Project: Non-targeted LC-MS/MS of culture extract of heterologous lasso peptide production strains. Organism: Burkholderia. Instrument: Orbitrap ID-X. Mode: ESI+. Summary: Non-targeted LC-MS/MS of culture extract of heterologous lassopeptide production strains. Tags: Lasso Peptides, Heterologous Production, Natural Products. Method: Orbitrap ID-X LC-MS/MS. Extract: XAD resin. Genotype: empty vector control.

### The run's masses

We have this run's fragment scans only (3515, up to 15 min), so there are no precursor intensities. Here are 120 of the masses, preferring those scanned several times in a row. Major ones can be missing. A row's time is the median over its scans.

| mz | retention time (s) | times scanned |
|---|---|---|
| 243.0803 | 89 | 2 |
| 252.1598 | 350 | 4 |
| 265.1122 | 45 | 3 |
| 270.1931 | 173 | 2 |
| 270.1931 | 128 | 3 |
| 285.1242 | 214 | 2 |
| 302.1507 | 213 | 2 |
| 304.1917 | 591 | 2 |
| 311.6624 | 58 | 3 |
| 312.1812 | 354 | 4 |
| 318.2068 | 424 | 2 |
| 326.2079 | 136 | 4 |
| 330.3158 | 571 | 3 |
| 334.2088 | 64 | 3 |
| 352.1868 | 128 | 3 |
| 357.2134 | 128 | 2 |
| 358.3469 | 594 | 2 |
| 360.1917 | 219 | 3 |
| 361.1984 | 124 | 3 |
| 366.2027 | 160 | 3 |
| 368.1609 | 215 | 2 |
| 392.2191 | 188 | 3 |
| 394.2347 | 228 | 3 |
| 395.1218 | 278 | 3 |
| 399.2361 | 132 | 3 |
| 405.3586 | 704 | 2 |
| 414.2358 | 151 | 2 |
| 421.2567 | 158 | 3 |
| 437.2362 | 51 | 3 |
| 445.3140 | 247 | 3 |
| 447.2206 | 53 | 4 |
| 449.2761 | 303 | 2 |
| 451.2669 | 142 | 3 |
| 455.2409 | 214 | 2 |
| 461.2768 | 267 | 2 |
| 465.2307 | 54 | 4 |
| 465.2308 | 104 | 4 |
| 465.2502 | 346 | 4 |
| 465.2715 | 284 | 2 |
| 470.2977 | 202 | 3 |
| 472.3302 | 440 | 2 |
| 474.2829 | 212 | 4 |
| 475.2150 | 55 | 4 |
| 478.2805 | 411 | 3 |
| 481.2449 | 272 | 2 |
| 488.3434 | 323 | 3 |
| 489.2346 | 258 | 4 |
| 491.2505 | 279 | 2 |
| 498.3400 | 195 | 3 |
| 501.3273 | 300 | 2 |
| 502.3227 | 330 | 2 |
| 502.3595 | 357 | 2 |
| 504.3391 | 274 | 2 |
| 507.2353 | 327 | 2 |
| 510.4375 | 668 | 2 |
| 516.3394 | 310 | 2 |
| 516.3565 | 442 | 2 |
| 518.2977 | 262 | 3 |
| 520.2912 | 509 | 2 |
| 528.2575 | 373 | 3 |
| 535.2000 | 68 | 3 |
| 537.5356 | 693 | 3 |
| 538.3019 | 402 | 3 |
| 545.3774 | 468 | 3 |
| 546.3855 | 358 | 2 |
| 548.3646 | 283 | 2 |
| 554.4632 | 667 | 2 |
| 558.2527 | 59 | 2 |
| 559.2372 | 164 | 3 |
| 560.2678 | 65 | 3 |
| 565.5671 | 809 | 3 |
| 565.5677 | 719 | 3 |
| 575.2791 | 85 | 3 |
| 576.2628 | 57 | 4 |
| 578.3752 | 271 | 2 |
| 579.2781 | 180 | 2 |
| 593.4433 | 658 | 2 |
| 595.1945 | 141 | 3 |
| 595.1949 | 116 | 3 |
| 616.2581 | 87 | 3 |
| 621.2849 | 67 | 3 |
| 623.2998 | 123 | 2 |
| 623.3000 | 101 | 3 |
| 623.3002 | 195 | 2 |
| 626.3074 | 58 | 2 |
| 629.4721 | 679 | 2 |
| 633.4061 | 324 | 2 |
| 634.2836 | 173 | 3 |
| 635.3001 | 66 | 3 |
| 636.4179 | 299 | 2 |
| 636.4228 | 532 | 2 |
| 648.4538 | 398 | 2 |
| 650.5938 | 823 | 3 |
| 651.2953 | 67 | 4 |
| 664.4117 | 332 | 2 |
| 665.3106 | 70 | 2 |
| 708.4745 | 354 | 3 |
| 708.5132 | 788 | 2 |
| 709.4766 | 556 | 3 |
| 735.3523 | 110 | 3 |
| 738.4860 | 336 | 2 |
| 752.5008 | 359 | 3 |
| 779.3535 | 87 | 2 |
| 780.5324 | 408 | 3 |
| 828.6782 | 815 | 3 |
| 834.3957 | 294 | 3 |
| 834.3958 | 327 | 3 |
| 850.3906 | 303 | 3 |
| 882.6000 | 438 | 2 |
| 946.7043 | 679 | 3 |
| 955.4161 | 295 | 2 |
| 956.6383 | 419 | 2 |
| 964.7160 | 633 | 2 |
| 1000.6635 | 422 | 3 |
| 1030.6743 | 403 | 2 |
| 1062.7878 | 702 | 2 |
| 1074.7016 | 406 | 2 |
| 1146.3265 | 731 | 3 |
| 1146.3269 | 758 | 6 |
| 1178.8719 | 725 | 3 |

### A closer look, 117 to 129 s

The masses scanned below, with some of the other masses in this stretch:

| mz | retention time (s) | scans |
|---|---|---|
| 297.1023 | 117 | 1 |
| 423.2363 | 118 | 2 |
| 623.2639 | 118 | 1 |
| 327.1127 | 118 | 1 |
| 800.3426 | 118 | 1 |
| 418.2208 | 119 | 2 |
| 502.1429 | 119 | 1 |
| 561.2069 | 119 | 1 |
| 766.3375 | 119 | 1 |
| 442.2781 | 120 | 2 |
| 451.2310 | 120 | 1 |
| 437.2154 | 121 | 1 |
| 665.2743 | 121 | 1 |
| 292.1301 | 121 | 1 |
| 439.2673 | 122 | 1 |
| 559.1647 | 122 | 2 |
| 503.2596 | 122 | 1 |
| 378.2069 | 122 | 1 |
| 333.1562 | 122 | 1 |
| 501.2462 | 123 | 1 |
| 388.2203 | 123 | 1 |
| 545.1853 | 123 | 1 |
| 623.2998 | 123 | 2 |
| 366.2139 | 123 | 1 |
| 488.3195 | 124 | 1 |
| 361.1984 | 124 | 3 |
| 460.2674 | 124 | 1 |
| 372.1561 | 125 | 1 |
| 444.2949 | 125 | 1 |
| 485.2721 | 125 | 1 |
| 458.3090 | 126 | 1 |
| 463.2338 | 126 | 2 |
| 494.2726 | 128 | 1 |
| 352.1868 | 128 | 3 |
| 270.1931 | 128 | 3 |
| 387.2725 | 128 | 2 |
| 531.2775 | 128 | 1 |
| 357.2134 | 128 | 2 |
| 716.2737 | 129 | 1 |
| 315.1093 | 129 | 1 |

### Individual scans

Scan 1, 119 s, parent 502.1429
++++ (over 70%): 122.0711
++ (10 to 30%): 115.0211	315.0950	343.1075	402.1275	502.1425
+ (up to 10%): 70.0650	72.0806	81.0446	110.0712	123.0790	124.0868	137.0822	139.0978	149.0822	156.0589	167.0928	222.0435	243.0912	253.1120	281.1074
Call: By mass alone: 167.0928 C7H11N4O+, 139.0978 C6H11N4+, 124.0868 C6H10N3+, 122.0711 C6H8N3+, 110.0712 C5H8N3+. Ranked ion formulas (unconfirmed): C19H28N5O7S2+, score 0.13.

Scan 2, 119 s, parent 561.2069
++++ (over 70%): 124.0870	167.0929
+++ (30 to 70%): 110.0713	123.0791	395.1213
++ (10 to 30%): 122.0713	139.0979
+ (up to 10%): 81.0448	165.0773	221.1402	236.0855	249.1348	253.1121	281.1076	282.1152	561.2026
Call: C24H33N8O4S2+; most likely C12H16N4O2S as [2M+H]+. No structure assigned. Another ion of the same compound would help confirm this. (p = 0.74).
Fragment ions: 561.2026: C24H33N8O4S2+ precursor; 236.0855: C11H14N3OS+; 167.0929: C7H11N4O+; 139.0979: C6H11N4+; 124.0870: C6H10N3+; 123.0791: C6H9N3+•; 122.0713: C6H8N3+; 110.0713: C5H8N3+

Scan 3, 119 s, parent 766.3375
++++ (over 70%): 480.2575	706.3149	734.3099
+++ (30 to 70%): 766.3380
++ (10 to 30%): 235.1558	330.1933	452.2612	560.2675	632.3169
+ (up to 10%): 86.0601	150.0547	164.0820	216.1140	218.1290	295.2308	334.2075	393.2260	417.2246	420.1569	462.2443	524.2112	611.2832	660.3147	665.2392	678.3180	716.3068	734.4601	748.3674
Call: Losses from the precursor: CH4O to 734.3099, C2H4O2 to 706.3149.

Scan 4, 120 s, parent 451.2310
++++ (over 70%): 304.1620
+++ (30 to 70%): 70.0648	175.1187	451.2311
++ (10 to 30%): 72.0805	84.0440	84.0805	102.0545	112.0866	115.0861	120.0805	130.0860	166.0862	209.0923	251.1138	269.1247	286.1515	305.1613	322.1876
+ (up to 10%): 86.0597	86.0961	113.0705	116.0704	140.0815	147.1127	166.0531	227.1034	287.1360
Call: Tentatively Glu-Arg-Phe, NC(N)=NCCCC(NC(=O)C(N)CCC(=O)O)C(=O)NC(Cc1ccccc1)C(=O)O or a related isomer (C20H30N6O6, [M+H]+). (p = 0.59). Likely class: Polypeptides.
Fragment ions: 451.2311: C20H31N6O6+ precursor; 322.1876: C15H24N5O3+; 305.1613: C15H21N4O3+; 304.1620: C11H22N5O5+; 287.1360: C11H19N4O5+; 286.1515: C11H20N5O4+; 269.1247: C11H17N4O4+; 251.1138: C11H15N4O3+; 209.0923: C10H13N2O3+; 175.1187: C6H15N4O2+; 166.0862: C9H12NO2+; 147.1127: C6H15N2O2+; 140.0815: C6H10N3O+; 130.0860: C6H12NO2+; 120.0805: C8H10N+; 116.0704: C5H10NO2+; 115.0861: C5H11N2O+; 113.0705: C5H9N2O+; 112.0866: C5H10N3+; 102.0545: C4H8NO2+; 86.0961: C5H12N+; 86.0597: C4H8NO+; 84.0805: C5H10N+; 84.0440: C4H6NO+; 72.0805: C4H10N+; 70.0648: C4H8N+

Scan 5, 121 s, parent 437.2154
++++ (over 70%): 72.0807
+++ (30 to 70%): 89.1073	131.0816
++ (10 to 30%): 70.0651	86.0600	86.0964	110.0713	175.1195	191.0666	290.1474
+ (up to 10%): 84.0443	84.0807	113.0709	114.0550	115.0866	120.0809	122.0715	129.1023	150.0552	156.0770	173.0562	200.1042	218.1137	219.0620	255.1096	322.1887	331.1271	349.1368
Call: C19H29N6O6+; most likely C19H30N6O7 as [M+H-H2O]+. No structure assigned. A better scan would help confirm this. (p = 0.86).
Fragment ions: 255.1096: C10H15N4O4+; 191.0666: C6H11N2O5+; 175.1195: C6H15N4O2+; 156.0770: C6H10N3O2+; 131.0816: C5H11N2O2+; 129.1023: C6H13N2O+; 120.0809: C8H10N+; 114.0550: C5H8NO2+; 110.0713: C5H8N3+; 89.1073: C4H13N2+; 86.0964: C5H12N+; 86.0600: C4H8NO+; 84.0807: C5H10N+; 72.0807: C4H10N+; 70.0651: C4H8N+
Candidates for C19H30N6O7 [M+H-H2O]+, with the chance of each: CCC(C)C(NC(=O)CNC(=O)C(N)CCC(=O)O)C(=O)NC(Cc1cnc[nH]1)C(=O)O (in silico): 11%; something else: 89%

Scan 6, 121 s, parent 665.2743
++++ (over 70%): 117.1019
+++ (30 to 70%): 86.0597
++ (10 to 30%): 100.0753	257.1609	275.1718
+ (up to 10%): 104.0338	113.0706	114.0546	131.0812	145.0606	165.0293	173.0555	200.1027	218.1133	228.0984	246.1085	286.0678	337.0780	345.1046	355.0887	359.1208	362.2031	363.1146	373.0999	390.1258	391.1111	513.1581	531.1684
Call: By mass alone: 131.0812 C5H11N2O2+, 117.1019 C5H13N2O+, 113.0706 C5H9N2O+, 100.0753 C5H10NO+, 86.0597 C4H8NO+. Ranked ion formulas (unconfirmed): C24H41N8O14+, score 0.20.

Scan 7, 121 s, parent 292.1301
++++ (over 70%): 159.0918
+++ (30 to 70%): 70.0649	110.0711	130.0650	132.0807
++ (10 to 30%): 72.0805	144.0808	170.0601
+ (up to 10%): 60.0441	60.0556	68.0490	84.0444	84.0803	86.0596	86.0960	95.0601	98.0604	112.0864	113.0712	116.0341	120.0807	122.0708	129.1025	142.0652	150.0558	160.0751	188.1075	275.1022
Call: Likely Trp-Ser, NC(Cc1c[nH]c2ccccc12)C(=O)NC(CO)C(=O)O or a close isomer (C14H17N3O4, [M+H]+). (p = 0.73). Likely class: Carboxylic acids and derivatives.
Fragment ions: 275.1022: C14H15N2O4+; 170.0601: C11H8NO+; 159.0918: C10H11N2+; 144.0808: C10H10N+; 132.0807: C9H10N+; 130.0650: C9H8N+; 120.0807: C8H10N+; 116.0341: C4H6NO3+; 110.0711: C5H8N3+; 95.0601: C5H7N2+; 86.0960: C5H12N+; 72.0805: C4H10N+; 70.0649: C4H8N+; 60.0441: C2H6NO+

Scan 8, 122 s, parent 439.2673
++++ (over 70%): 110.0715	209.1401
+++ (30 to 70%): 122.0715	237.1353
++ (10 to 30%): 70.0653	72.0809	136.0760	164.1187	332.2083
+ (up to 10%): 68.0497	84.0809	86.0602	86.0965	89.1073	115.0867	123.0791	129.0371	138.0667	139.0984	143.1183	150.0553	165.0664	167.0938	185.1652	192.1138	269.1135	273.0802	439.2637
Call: C20H35N6O5+; most likely C20H34N6O5 as [M+H]+. No structure assigned. (p = 0.94).
Fragment ions: 439.2637: C20H35N6O5+ precursor; 332.2083: C17H26N5O2+; 237.1353: C11H17N4O2+; 209.1401: C10H17N4O+; 185.1652: C10H21N2O+; 164.1187: C9H14N3+; 150.0553: C8H8NO2+; 139.0984: C6H11N4+; 136.0760: C8H10NO+; 122.0715: C6H8N3+; 115.0867: C5H11N2O+; 110.0715: C5H8N3+; 86.0965: C5H12N+; 86.0602: C4H8NO+; 72.0809: C4H10N+; 70.0653: C4H8N+

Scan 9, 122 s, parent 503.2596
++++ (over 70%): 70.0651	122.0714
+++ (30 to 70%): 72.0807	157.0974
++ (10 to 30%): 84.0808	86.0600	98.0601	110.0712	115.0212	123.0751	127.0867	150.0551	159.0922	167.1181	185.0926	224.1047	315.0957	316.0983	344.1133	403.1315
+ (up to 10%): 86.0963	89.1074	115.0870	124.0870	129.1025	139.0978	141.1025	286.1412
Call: By mass alone: 167.1181 C9H15N2O+, 159.0922 C10H11N2+, 157.0974 C7H13N2O2+, 141.1025 C7H13N2O+, 139.0978 C6H11N4+, 129.1025 C6H13N2O+, 127.0867 C6H11N2O+, 124.0870 C6H10N3+, 122.0714 C6H8N3+, 115.0870 C5H11N2O+, 110.0712 C5H8N3+, 98.0601 C5H8NO+, 89.1074 C4H13N2+, 86.0963 C5H12N+, 86.0600 C4H8NO+, 84.0808 C5H10N+, 72.0807 C4H10N+, 70.0651 C4H8N+.

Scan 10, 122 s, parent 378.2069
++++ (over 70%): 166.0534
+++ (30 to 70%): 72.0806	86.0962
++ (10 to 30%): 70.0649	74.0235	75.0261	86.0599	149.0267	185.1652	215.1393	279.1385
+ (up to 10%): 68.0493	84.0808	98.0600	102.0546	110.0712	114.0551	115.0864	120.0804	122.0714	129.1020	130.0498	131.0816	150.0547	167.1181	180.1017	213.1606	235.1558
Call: C16H32N3O5S+; most likely C16H31N3O5S as [M+H]+. No structure assigned. (p = 0.82).
Fragment ions: 279.1385: C11H23N2O4S+; 215.1393: C10H19N2O3+; 213.1606: C11H21N2O2+; 185.1652: C10H21N2O+; 166.0534: C5H12NO3S+; 149.0267: C5H9O3S+; 130.0498: C5H8NO3+; 120.0804: C8H10N+; 110.0712: C5H8N3+; 86.0962: C5H12N+; 86.0599: C4H8NO+; 75.0261: C3H7S+; 74.0235: C2H4NO2+; 72.0806: C4H10N+; 70.0649: C4H8N+; 68.0493: C4H6N+
Candidates for C16H31N3O5S [M+H]+, with the chance of each: CC(C)CC(N)C(=O)NC(C(=O)NC(CCS(C)=O)C(=O)O)C(C)C (in silico): 12%; CCC(C)C(N)C(=O)NC(C(=O)NC(CCS(C)=O)C(=O)O)C(C)C (in silico): 7%; something else: 81%

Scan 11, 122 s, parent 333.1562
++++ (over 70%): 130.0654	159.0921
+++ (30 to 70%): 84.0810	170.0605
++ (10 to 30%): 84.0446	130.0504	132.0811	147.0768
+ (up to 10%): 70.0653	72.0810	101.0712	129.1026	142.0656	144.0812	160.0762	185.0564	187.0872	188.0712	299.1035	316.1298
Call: Tentatively tryptophylglutamine, NC(=O)CCC(NC(=O)C(N)Cc1c[nH]c2ccccc12)C(=O)O or a related isomer (C16H20N4O4, [M+H]+). (p = 0.53). Likely class: Carboxylic acids and derivatives.
Fragment ions: 170.0605: C11H8NO+; 160.0762: C10H10NO+; 159.0921: C10H11N2+; 147.0768: C5H11N2O3+; 144.0812: C10H10N+; 132.0811: C9H10N+; 130.0654: C9H8N+; 130.0504: C5H8NO3+; 129.1026: C6H13N2O+; 84.0810: C5H10N+; 84.0446: C4H6NO+; 70.0653: C4H8N+

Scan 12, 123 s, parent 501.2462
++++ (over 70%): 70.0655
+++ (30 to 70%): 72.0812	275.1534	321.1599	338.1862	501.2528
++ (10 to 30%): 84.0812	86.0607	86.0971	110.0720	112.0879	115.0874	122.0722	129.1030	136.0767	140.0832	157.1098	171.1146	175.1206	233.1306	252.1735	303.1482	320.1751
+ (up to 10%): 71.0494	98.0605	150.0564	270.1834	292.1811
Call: C24H33N6O6+; most likely C24H32N6O6 as [M+H]+. No structure assigned. (p = 0.83).
Fragment ions: 338.1862: C20H24N3O2+; 321.1599: C20H21N2O2+; 320.1751: C20H22N3O+; 303.1482: C18H17N5+•; 292.1811: C19H22N3+; 275.1534: C19H19N2+; 136.0767: C8H10NO+; 129.1030: C6H13N2O+; 122.0722: C6H8N3+; 115.0874: C5H11N2O+; 110.0720: C5H8N3+; 98.0605: C5H8NO+; 86.0971: C5H12N+; 86.0607: C4H8NO+; 84.0812: C5H10N+; 72.0812: C4H10N+; 71.0494: C4H7O+; 70.0655: C4H8N+
Candidates for C24H32N6O6 [M+H]+, with the chance of each: Arg-Tyr-Tyr, NC(N)=NCCCC(N)C(=O)NC(Cc1ccc(O)cc1)C(=O)NC(Cc1ccc(O)cc1)C(=O)O: 53%; something else: 47%

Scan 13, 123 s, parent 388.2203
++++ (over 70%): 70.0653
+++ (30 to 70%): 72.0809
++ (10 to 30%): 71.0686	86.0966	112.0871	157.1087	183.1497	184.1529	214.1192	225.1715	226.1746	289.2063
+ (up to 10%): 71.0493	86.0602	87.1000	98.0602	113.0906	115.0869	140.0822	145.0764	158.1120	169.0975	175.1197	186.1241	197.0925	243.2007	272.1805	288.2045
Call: Best ion formula, uncertain: C16H30N5O6+. A better scan would help confirm this. (p = 0.77).
Fragment ions: 225.1715: C11H21N4O+; 214.1192: C9H16N3O3+; 197.0925: C9H13N2O3+; 186.1241: C8H16N3O2+; 183.1497: C10H19N2O+; 175.1197: C6H15N4O2+; 169.0975: C8H13N2O2+; 157.1087: C6H13N4O+; 145.0764: C9H9N2+; 140.0822: C6H10N3O+; 115.0869: C5H11N2O+; 112.0871: C5H10N3+; 98.0602: C5H8NO+; 86.0966: C5H12N+; 86.0602: C4H8NO+; 72.0809: C4H10N+; 71.0493: C4H7O+; 70.0653: C4H8N+

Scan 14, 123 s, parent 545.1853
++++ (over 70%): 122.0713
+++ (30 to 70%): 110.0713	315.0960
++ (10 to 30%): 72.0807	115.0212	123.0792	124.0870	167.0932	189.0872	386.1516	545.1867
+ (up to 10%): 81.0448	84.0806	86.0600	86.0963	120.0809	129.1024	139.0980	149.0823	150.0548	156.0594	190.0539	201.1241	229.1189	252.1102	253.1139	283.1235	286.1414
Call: By mass alone: 167.0932 C7H11N4O+, 149.0823 C7H9N4+, 139.0980 C6H11N4+, 124.0870 C6H10N3+, 122.0713 C6H8N3+, 110.0713 C5H8N3+, 86.0600 C4H8NO+, 84.0806 C5H10N+, 72.0807 C4H10N+.

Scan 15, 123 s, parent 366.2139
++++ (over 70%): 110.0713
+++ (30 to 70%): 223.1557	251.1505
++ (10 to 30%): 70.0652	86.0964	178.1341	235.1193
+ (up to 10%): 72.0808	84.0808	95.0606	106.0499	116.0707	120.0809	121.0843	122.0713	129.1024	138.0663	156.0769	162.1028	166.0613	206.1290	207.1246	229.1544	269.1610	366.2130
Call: C17H28N5O4+; most likely C17H27N5O4 as [M+H]+. No structure assigned. (p = 0.97).
Fragment ions: 366.2130: C17H28N5O4+ precursor; 269.1610: C12H21N4O3+; 251.1505: C12H19N4O2+; 235.1193: C11H15N4O2+; 223.1557: C11H19N4O+; 178.1341: C10H16N3+; 166.0613: C7H8N3O2+; 138.0663: C6H8N3O+; 120.0809: C8H10N+; 116.0707: C5H10NO2+; 110.0713: C5H8N3+; 86.0964: C5H12N+; 72.0808: C4H10N+; 70.0652: C4H8N+
Candidates for C17H27N5O4 [M+H]+, with the chance of each: CC(C)CC(NC(=O)C(N)Cc1cnc[nH]1)C(=O)N1CCCC1C(=O)O: 44%; CCC(C)C(NC(=O)C(N)Cc1cnc[nH]1)C(=O)N1CCCC1C(=O)O: 16%; something else: 40%

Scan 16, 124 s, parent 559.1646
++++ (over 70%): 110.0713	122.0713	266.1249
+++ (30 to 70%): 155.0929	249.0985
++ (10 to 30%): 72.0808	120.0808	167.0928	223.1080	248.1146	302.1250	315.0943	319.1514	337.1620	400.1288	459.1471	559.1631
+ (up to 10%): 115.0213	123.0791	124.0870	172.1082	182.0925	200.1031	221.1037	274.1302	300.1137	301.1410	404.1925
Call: By mass alone: 172.1082 C7H14N3O2+, 167.0928 C7H11N4O+, 155.0929 C6H11N4O+, 124.0870 C6H10N3+, 122.0713 C6H8N3+, 120.0808 C8H10N+, 110.0713 C5H8N3+, 72.0808 C4H10N+. Ranked ion formulas (unconfirmed): C21H31N6O8S2+, score 0.14.

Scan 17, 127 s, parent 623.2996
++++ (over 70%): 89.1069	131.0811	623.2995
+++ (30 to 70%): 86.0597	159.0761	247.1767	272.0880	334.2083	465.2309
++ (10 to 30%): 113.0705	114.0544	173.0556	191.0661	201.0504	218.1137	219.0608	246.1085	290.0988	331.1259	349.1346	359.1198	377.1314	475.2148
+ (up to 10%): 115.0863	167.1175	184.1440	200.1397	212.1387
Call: C23H43N8O12+; most likely C23H42N8O12 as [M+H]+. No structure assigned. (p = 0.99).
Fragment ions: 623.2995: C23H43N8O12+ precursor; 475.2148: C18H31N6O9+; 465.2309: C17H33N6O9+; 377.1314: C13H21N4O9+; 334.2083: C13H28N5O5+; 272.0880: C10H14N3O6+; 247.1767: C10H23N4O3+; 246.1085: C9H16N3O5+; 219.0608: C7H11N2O6+; 218.1137: C8H16N3O4+; 212.1387: C10H18N3O2+; 201.0504: C7H9N2O5+; 200.1397: C9H18N3O2+; 191.0661: C6H11N2O5+; 184.1440: C9H18N3O+; 173.0556: C6H9N2O4+; 167.1175: C9H15N2O+; 159.0761: C6H11N2O3+; 131.0811: C5H11N2O2+; 115.0863: C5H11N2O+; 114.0544: C5H8NO2+; 113.0705: C5H9N2O+; 89.1069: C4H13N2+; 86.0597: C4H8NO+
Candidates for C23H42N8O12 [M+H]+, with the chance of each: Malleobactin X, NCCCCNC(=O)C(CCCN(O)C=O)NC(=O)C(CO)NC(=O)C(NC(=O)C(N)CCCN(O)C=O)C(O)C(=O)O: 18%; Malleobactin B, NCCCCNC(=O)C(CCCN(O)C=O)NC(=O)C(CO)NC(=O)C(NC(=O)C(CCCNO)NC=O)C(O)C(=O)O: 15%; something else: 67%

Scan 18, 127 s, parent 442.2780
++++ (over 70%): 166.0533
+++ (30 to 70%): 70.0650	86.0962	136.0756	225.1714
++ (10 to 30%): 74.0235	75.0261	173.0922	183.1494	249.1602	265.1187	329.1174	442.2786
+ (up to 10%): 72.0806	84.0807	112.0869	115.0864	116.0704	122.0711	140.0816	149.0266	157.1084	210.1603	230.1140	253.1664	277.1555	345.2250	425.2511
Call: C19H36N7O5+; most likely C19H35N7O5 as [M+H]+. No structure assigned. A better scan would help confirm this. (p = 0.90).
Fragment ions: 442.2786: C19H36N7O5+ precursor; 345.2250: C14H29N6O4+; 277.1555: C15H21N2O3+; 265.1187: C13H17N2O4+; 249.1602: C14H21N2O2+; 225.1714: C11H21N4O+; 183.1494: C10H19N2O+; 173.0922: C7H13N2O3+; 166.0533: C11H6N2+•; 157.1084: C6H13N4O+; 136.0756: C8H10NO+; 122.0711: C6H8N3+; 116.0704: C5H10NO2+; 112.0869: C5H10N3+; 86.0962: C5H12N+; 84.0807: C5H10N+; 74.0235: C2H4NO2+; 72.0806: C4H10N+; 70.0650: C4H8N+

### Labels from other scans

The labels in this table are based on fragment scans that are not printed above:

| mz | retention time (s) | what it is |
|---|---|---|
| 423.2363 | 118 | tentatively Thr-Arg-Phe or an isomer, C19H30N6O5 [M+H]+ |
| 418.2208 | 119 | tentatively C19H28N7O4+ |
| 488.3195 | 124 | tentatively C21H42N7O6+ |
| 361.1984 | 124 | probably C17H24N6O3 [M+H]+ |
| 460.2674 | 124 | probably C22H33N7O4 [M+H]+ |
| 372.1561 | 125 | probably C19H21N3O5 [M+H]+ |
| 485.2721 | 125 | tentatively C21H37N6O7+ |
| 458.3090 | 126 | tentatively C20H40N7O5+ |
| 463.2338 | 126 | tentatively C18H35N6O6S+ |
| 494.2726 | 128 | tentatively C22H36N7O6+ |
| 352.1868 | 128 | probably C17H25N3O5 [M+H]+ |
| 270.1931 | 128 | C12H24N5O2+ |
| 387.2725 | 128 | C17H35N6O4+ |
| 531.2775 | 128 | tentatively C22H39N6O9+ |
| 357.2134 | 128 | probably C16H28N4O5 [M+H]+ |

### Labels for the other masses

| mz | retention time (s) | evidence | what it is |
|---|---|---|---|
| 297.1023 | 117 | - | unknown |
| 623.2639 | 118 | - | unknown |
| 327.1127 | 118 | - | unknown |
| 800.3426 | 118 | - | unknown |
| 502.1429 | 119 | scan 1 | unknown |
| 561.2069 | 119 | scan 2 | probably C12H16N4O2S [2M+H]+ |
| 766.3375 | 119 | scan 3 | unknown |
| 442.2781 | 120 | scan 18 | probably C19H35N7O5 [M+H]+ |
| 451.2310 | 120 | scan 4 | tentatively Glu-Arg-Phe or an isomer, C20H30N6O6 [M+H]+ |
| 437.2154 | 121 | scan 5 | probably C19H30N6O7 [M+H-H2O]+ |
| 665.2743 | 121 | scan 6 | unknown |
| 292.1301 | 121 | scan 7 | likely Trp-Ser or an isomer, C14H17N3O4 [M+H]+ |
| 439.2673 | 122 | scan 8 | probably C20H34N6O5 [M+H]+ |
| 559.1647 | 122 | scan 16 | unknown |
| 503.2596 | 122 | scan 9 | unknown |
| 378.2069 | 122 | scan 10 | probably C16H31N3O5S [M+H]+ |
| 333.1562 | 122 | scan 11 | tentatively tryptophylglutamine or an isomer, C16H20N4O4 [M+H]+ |
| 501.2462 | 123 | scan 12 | probably C24H32N6O6 [M+H]+ |
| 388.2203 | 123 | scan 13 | tentatively C16H30N5O6+ |
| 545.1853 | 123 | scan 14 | unknown |
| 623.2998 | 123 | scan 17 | probably C23H42N8O12 [M+H]+ |
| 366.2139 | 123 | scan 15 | probably C17H27N5O4 [M+H]+ |
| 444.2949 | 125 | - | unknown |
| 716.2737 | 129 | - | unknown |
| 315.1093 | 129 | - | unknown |